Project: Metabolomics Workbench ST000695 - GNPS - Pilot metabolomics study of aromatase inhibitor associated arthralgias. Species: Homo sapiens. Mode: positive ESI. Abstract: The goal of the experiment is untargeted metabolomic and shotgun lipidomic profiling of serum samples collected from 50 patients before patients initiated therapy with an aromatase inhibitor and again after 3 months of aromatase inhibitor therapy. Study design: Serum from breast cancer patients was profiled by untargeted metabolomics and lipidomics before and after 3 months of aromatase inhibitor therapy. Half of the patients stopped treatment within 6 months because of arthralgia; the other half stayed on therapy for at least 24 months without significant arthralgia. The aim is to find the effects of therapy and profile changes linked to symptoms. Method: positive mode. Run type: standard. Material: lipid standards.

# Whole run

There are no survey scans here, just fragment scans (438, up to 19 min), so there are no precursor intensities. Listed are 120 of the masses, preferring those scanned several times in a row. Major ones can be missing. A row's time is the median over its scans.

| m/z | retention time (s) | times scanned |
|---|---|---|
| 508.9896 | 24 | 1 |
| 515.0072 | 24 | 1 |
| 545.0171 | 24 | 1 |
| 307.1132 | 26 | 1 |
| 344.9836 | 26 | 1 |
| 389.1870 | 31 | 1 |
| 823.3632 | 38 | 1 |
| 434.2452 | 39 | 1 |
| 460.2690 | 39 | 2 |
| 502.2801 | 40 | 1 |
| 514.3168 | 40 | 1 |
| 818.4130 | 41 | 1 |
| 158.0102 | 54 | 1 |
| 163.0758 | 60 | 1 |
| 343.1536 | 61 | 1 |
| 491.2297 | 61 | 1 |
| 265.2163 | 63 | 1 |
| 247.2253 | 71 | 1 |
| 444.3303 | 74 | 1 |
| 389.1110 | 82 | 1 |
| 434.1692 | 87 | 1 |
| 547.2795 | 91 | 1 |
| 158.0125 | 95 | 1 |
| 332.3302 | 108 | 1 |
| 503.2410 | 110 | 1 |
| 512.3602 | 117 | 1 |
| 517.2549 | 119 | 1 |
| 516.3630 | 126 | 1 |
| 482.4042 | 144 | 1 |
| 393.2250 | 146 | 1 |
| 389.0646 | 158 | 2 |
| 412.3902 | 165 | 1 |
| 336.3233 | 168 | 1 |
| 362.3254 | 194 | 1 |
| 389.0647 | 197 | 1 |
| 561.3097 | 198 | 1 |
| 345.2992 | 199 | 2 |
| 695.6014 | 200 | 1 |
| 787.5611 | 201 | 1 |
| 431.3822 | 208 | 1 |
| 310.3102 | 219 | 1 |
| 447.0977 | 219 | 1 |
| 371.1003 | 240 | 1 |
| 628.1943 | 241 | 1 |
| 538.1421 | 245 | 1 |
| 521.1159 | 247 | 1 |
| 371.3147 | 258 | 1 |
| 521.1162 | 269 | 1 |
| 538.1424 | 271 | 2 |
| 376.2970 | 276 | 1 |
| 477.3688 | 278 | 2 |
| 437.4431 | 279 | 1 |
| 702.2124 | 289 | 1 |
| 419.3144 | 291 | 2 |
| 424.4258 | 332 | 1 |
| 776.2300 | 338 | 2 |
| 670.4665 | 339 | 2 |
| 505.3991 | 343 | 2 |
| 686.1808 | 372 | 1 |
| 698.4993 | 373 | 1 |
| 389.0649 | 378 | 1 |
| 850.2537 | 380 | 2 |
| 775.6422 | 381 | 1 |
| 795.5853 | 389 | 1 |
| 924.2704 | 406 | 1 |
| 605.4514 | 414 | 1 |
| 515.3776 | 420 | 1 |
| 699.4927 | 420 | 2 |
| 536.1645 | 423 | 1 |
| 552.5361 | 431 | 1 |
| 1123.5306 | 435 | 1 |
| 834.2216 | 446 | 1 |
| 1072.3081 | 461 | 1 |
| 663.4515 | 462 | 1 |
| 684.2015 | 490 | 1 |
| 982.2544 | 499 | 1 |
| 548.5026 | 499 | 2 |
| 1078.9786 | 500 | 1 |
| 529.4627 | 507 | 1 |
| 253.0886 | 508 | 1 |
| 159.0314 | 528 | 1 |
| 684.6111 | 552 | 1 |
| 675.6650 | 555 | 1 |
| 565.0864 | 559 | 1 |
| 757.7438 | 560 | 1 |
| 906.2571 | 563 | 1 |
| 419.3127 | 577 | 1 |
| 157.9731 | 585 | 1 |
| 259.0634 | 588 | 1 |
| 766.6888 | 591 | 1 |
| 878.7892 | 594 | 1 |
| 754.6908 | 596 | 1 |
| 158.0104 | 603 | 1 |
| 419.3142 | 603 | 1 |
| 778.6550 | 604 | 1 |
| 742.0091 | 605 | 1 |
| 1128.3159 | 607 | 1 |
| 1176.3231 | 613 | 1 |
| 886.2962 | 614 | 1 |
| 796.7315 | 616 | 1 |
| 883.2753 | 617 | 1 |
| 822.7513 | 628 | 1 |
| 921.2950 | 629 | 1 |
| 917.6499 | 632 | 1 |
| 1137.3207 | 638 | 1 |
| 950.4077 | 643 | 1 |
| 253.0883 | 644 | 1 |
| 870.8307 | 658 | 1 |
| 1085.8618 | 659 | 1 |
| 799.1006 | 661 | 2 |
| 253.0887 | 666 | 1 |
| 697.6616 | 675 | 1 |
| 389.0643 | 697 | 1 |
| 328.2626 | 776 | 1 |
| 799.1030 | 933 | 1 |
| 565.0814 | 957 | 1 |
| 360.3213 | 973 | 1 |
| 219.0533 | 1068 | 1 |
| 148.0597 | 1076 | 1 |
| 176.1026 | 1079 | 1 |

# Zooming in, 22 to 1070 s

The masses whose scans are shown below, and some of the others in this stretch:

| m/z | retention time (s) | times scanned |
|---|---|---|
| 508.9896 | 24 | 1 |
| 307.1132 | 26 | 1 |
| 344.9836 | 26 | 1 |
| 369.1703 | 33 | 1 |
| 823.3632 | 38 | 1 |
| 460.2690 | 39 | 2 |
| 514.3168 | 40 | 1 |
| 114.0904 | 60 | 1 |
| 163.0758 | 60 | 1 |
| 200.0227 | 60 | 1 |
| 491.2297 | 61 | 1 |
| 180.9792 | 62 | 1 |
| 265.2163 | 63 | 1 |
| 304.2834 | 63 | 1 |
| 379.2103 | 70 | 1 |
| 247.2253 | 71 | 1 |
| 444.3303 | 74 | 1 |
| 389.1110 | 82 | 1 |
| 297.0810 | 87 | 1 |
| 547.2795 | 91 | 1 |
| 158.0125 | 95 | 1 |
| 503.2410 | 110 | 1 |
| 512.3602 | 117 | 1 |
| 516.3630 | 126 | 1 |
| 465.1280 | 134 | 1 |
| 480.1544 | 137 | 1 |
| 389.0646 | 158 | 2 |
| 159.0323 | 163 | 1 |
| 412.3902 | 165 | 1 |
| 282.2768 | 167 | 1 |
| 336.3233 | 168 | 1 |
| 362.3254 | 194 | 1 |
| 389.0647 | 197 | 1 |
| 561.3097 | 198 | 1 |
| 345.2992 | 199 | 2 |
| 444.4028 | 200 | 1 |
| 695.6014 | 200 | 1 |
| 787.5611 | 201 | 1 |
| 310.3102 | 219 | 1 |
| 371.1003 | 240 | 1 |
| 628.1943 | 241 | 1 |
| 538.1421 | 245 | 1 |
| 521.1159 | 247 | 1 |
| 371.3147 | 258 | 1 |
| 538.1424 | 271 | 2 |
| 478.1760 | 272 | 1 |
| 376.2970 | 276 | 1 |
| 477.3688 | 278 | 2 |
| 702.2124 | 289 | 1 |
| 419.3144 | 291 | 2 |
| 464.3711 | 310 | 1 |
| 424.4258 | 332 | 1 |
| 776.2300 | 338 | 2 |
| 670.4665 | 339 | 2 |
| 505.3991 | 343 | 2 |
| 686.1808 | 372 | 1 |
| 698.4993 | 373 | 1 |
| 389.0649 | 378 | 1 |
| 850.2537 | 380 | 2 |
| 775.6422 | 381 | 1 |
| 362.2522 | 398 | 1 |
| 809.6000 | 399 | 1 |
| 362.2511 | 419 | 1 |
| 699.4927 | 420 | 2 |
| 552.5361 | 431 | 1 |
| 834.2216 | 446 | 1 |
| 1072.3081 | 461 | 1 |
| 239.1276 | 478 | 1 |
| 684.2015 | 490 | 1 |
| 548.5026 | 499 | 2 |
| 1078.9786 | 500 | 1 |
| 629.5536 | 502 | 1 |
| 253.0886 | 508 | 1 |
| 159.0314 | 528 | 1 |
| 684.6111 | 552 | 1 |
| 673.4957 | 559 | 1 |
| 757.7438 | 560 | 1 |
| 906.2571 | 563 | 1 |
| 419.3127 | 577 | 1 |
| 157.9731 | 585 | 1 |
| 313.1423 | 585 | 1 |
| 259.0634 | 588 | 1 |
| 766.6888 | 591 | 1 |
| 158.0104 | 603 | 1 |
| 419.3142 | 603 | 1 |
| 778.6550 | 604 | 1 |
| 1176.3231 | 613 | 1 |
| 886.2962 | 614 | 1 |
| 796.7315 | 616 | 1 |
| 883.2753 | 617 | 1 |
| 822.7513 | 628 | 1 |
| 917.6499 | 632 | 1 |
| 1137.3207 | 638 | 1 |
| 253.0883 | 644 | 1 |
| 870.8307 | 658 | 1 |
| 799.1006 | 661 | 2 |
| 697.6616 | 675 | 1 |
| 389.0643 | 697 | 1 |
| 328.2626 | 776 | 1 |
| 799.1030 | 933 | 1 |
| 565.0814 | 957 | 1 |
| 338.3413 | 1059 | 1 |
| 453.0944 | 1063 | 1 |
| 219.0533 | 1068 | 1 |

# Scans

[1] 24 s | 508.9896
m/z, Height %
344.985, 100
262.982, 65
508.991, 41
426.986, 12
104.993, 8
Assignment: Reads as inorganic or metal-containing ion. Confidence 0.80.

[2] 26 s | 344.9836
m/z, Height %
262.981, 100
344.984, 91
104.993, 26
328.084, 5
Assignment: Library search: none. Ranked ion formulas (unconfirmed): C11H9N2O7S2+, score 0.22.

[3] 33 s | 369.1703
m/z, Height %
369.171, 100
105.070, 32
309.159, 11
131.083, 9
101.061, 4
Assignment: Best ion formula, uncertain: C22H25O5+. Another ion of the same compound would help confirm this. Confidence 0.61.
Annotated peaks: 369.171 C22H25O5+ (precursor) | 105.070 C8H9+ | 101.061 C5H9O2+

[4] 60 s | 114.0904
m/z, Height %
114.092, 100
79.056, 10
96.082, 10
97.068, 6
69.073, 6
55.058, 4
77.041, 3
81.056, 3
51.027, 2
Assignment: Likely Caprolactam, OC1=NCCCCC1 (C6H11NO, [M+H]+). Confidence 0.71.
Candidates for C6H11NO [M+H]+, with the chance of each: Caprolactam, OC1=NCCCCC1 (0.71) | 2,3,4,5-tetrahydropyridin-6-ylmethanol, OCC1=NCCCC1 (0.04) | 2-Acetylpyrrolidine, CC(=O)C1CCCN1 (0.04) | other (0.21)
Annotated peaks: 114.092 C6H12NO+ (precursor) | 96.082 C6H10N+ | 79.056 C6H7+

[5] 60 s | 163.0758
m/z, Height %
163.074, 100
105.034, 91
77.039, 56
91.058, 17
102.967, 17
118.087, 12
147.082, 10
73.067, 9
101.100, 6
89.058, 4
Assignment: Best ion formula, uncertain: C10H11O2+. Possibly formed in the source. Confidence 0.55.
Annotated peaks: 163.074 C10H11O2+ (precursor) | 105.034 C7H5O+ | 77.039 C6H5+

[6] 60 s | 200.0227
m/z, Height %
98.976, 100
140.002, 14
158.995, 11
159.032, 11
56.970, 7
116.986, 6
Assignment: Probably not a sample metabolite as such: calcium adduct ion, CaC6H10NO4+. Confidence 0.80.

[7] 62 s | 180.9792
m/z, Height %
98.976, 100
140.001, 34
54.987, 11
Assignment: Reads as inorganic or metal-containing ion. Confidence 0.80.

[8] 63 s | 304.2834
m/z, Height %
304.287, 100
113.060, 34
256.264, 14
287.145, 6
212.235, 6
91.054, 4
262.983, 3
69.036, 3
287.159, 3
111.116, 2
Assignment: Best ion formula, uncertain: C17H38NO3+. This spectrum alone may not be enough to confirm it. Confidence 0.51.
Annotated peaks: 304.287 C17H38NO3+ (precursor) | 256.264 C16H34NO+ | 113.060 C6H9O2+ | 111.116 C8H15+ | 91.054 C7H7+

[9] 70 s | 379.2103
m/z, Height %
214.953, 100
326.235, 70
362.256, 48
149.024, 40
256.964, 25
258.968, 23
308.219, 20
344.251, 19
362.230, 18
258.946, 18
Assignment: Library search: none. No formula scored well.

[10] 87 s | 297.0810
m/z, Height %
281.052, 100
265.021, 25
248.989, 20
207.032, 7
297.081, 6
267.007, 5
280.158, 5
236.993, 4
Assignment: Reads as siloxane background ion. Confidence 0.95.

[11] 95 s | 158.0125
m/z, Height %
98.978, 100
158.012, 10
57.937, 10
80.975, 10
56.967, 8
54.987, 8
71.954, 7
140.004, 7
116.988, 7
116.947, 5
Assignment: Reads as inorganic or metal-containing ion. Confidence 0.80.

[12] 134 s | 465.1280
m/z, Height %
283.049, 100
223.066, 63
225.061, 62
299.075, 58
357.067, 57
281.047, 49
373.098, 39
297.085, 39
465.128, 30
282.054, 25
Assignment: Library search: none. Ranked ion formulas (unconfirmed): C16H25N4O10S+, score 0.28.

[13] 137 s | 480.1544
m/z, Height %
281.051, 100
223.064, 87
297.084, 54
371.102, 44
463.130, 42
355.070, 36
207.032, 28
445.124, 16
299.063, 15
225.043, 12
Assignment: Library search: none. No formula scored well. Neutral losses: NH3 to 463.130.

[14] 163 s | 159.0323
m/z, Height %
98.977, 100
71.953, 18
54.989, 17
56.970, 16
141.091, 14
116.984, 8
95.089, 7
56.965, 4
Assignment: Reads as inorganic or metal-containing ion. Confidence 0.80.

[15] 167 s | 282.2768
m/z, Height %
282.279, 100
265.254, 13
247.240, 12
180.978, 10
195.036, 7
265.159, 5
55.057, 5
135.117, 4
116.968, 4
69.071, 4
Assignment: Probably FA 18:1 amide, C18H35NO, as [M+H]+. Confidence 0.74.
Annotated peaks: 282.279 C18H36NO+ (precursor) | 265.254 C18H33O+ | 247.240 C18H31+ | 135.117 C10H15+ | 69.071 C5H9+

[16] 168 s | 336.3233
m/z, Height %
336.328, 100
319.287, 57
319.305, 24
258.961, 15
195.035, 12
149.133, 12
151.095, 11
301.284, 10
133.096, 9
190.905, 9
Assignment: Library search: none. No formula scored well. By mass alone: 149.133 C11H17+, 133.096 C5H13N2O2+.

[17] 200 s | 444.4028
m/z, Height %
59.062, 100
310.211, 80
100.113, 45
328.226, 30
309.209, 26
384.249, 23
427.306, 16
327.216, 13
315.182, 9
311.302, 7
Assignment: Best ion formula, uncertain: C26H54NO4+. This spectrum alone may not be enough to confirm it.

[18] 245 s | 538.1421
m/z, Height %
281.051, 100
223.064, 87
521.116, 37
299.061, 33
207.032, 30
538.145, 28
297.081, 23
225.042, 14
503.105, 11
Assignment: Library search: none. No formula scored well. Neutral losses: NH3 to 521.116, H2O + NH3 to 503.105.

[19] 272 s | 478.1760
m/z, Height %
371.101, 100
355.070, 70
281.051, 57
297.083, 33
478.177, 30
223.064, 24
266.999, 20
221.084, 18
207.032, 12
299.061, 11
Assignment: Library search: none. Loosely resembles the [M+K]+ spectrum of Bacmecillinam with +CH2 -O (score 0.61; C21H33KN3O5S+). No formula scored well.

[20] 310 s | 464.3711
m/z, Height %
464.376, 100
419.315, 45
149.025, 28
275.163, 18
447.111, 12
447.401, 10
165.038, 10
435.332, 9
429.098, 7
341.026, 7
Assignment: Best ion formula, uncertain: C28H50NO4+. Confidence 0.66.
Annotated peaks: 464.376 C28H50NO4+ (precursor) | 419.315 C26H43O4+ | 149.025 C8H5O3+

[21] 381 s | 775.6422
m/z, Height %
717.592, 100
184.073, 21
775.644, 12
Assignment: Best ion formula, uncertain: C42H88N4O6P+. Another ion of the same compound would help confirm this. Confidence 0.68.
Annotated peaks: 775.644 C42H88N4O6P+ (precursor) | 717.592 C40H82N2O6P+

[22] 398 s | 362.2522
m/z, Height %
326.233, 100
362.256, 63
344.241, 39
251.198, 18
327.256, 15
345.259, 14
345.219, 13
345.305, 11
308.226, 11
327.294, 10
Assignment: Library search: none. Ranked ion formulas (unconfirmed): C18H36NO6+, score 0.91. If right, neutral C18H35NO6, [M+H]+. If C18H36NO6+: fragments: 344.241 C18H34NO5+, 326.233 C18H32NO4+, 251.198 C16H27O2+. Neutral losses: H2O to 344.241, 2 H2O to 326.233.

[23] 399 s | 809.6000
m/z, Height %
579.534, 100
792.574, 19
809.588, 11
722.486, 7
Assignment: Best ion formula, uncertain: C47H86O8P+. Another ion of the same compound would help confirm this. Confidence 0.61.
Annotated peaks: 579.534 C37H71O4+

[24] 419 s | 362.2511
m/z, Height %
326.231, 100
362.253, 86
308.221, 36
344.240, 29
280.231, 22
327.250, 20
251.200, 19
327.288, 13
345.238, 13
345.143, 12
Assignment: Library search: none. Ranked ion formulas (unconfirmed): C18H36NO6+, score 0.78. If right, neutral C18H35NO6, [M+H]+. If C18H36NO6+: assigned product ions: 326.231 C18H32NO4+, 308.221 C18H30NO3+, 251.200 C16H27O2+. Neutral losses: H2O to 344.240, 2 H2O to 326.231, 3 H2O to 308.221.

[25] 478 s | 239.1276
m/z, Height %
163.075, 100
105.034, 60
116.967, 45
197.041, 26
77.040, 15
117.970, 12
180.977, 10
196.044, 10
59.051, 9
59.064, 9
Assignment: Likely formula C13H18O4 ([M+H]+, ion C13H19O4+). Confidence 0.75.
Annotated peaks: 163.075 C10H11O2+ | 105.034 C7H5O+ | 77.040 C6H5+

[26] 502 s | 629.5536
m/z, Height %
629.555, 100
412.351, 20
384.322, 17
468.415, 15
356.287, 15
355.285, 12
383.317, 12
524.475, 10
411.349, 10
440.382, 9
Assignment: Best ion formula, uncertain: C37H74NO6+.

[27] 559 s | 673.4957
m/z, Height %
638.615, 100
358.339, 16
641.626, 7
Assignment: Reads as inorganic or metal-containing ion. Confidence 0.80.

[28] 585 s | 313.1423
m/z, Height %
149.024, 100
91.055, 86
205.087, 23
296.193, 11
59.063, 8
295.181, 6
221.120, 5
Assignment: Likely Benzyl butyl phthalate, CCCCOC(=O)c1ccccc1C(=O)OCc1ccccc1 or a close isomer (C19H20O4, [M+H]+). Confidence 0.80.
Candidates for C19H20O4 [M+H]+, with the chance of each: Benzyl butyl phthalate, CCCCOC(=O)c1ccccc1C(=O)OCc1ccccc1 (0.44) | other (0.56)
Annotated peaks: 205.087 C12H13O3+ | 149.024 C8H5O3+ | 91.055 C7H7+

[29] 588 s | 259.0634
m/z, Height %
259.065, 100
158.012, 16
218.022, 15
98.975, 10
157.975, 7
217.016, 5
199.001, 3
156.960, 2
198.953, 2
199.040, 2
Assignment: Probably not a sample metabolite as such: iron adduct ion, FeC13H17NO+. Confidence 0.67.

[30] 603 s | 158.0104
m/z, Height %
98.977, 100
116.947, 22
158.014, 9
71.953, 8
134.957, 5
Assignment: Reads as inorganic or metal-containing ion. Confidence 0.80.

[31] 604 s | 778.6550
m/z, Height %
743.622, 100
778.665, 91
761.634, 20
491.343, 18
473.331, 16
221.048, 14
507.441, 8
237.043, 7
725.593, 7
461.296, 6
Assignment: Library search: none. No formula scored well. Neutral losses: NH3 to 761.634, H2O + NH3 to 743.622.

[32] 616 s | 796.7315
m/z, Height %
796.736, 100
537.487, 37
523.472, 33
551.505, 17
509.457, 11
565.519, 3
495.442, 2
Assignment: Best ion formula, uncertain: C49H98NO6+.
Annotated peaks: 796.736 C49H98NO6+ (precursor) | 565.519 C36H69O4+ | 551.505 C35H67O4+ | 537.487 C34H65O4+ | 523.472 C33H63O4+ | 509.457 C32H61O4+ | 495.442 C31H59O4+

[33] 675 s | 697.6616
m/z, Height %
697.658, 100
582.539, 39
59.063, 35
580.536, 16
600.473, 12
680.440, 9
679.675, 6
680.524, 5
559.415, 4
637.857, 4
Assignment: The ion is C47H86NO2+. What was isolated is the M+1 isotope of that ion.

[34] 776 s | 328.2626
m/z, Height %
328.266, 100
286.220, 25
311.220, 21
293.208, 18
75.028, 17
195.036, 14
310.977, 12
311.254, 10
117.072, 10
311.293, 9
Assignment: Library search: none. No formula scored well.

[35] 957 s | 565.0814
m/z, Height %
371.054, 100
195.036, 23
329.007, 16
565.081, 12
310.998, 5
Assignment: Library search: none. Ranked ion formulas (unconfirmed): C27H22N2O8PS+, score 0.12.

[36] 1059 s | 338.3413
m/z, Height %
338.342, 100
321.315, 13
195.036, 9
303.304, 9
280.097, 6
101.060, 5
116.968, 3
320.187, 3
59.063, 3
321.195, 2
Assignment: Probably FA 22:1 amide, C22H43NO, as [M+H]+. Confidence 0.76.
Annotated peaks: 338.342 C22H44NO+ (precursor) | 321.315 C22H41O+ | 303.304 C22H39+

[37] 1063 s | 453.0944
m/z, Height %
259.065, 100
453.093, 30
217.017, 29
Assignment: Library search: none. Ranked ion formulas (unconfirmed): C19H21N2O9S+, score 0.16.

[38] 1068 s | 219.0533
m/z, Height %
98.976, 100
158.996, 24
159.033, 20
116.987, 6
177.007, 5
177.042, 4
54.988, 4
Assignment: Reads as metal adduct ion. Confidence 0.60.

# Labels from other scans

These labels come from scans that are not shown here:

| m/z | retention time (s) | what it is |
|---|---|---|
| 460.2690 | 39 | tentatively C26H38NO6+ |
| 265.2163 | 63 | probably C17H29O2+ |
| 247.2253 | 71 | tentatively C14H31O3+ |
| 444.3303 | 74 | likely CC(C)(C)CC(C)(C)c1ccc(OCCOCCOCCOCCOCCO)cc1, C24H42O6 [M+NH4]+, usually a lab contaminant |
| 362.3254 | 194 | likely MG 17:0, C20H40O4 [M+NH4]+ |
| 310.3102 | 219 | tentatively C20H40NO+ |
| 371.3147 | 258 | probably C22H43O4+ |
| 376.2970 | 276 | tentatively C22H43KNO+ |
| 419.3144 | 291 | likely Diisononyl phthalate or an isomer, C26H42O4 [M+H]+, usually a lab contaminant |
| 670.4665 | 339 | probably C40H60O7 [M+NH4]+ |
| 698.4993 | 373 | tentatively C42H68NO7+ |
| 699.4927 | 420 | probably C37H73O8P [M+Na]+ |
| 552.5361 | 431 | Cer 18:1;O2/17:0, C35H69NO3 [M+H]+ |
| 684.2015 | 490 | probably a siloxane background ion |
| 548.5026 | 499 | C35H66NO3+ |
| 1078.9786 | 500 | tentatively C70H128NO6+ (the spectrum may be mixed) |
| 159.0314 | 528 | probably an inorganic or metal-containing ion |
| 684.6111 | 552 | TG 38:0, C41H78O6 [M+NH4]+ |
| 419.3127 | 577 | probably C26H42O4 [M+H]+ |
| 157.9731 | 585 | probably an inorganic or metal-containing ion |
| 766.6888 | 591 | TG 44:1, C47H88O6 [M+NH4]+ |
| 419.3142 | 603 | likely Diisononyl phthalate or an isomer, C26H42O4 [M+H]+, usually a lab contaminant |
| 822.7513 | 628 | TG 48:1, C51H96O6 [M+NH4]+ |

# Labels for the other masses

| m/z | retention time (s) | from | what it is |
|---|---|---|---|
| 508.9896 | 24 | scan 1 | probably an inorganic or metal-containing ion |
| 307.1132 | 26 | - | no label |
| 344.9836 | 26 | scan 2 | no label |
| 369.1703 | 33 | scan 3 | tentatively C22H25O5+ |
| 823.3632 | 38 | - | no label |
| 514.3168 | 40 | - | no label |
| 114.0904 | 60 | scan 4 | likely Caprolactam, C6H11NO [M+H]+, usually a lab contaminant |
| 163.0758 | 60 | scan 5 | tentatively C10H11O2+ |
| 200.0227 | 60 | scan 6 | probably a calcium adduct ion |
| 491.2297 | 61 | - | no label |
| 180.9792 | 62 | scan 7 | probably an inorganic or metal-containing ion |
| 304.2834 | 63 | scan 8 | tentatively C17H38NO3+ |
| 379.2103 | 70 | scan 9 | no label |
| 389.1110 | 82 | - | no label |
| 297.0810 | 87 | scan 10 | probably a siloxane background ion |
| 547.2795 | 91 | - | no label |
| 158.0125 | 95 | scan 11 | probably an inorganic or metal-containing ion |
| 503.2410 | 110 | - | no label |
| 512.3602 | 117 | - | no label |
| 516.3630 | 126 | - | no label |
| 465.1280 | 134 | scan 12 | no label |
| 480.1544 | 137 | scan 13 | no label |
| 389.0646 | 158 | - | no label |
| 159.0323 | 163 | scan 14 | probably an inorganic or metal-containing ion |
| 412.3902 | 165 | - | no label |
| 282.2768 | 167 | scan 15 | likely FA 18:1 amide, C18H35NO [M+H]+, usually a lab contaminant |
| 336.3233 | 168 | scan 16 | no label |
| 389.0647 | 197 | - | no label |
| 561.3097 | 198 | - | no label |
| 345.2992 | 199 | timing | probably [M+H]+ of the molecule that gives 362.3254 (likely MG 17:0) |
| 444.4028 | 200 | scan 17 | tentatively C26H54NO4+ |
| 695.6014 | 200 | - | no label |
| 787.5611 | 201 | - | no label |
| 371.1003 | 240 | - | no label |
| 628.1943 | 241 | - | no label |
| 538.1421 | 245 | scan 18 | no label |
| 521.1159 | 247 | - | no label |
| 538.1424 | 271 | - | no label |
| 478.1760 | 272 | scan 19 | no label |
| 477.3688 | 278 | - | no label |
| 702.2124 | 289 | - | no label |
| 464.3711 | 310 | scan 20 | tentatively C28H50NO4+ |
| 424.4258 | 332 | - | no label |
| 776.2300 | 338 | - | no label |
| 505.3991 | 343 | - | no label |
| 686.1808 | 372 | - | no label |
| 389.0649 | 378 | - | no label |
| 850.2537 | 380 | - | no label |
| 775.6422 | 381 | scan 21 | tentatively C42H88N4O6P+ |
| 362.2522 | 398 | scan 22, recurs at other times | no label (perhaps background, or a peak's tail) |
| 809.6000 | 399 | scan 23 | tentatively C47H86O8P+ |
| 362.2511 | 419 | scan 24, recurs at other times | no label (perhaps background, or a peak's tail) |
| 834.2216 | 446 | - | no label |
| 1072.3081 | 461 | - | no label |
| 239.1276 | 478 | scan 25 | probably C13H18O4 [M+H]+ |
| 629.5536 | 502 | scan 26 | perhaps an isotope peak of C37H74NO6+ |
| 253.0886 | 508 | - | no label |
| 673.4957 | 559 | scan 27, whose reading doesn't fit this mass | no label |
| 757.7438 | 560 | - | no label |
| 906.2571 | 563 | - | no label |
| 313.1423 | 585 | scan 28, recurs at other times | likely Benzyl butyl phthalate or an isomer, C19H20O4 [M+H]+, usually a lab contaminant (perhaps background, or a peak's tail) |
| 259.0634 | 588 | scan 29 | probably an iron adduct ion |
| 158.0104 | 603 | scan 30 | probably an inorganic or metal-containing ion |
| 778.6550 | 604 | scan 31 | no label |
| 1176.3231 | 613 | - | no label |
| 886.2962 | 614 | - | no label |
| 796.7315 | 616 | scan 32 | tentatively C49H98NO6+ |
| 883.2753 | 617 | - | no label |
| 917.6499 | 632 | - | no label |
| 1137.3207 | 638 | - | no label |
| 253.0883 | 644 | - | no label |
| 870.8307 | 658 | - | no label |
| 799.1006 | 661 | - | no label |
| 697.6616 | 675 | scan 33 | perhaps an isotope peak of C47H86NO2+ |
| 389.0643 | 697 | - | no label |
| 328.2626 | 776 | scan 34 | no label |
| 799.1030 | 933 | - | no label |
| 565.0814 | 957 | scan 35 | no label |
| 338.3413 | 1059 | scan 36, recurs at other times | likely FA 22:1 amide, C22H43NO [M+H]+, usually a lab contaminant (perhaps background, or a peak's tail) |
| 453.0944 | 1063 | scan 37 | no label |
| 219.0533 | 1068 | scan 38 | probably a metal adduct ion |

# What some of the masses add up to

- At 194 s, 2 masses probably come from one molecule, likely MG 17:0 (C20H40O4): 362.3254 [M+NH4]+ and 345.2992 [M+H]+.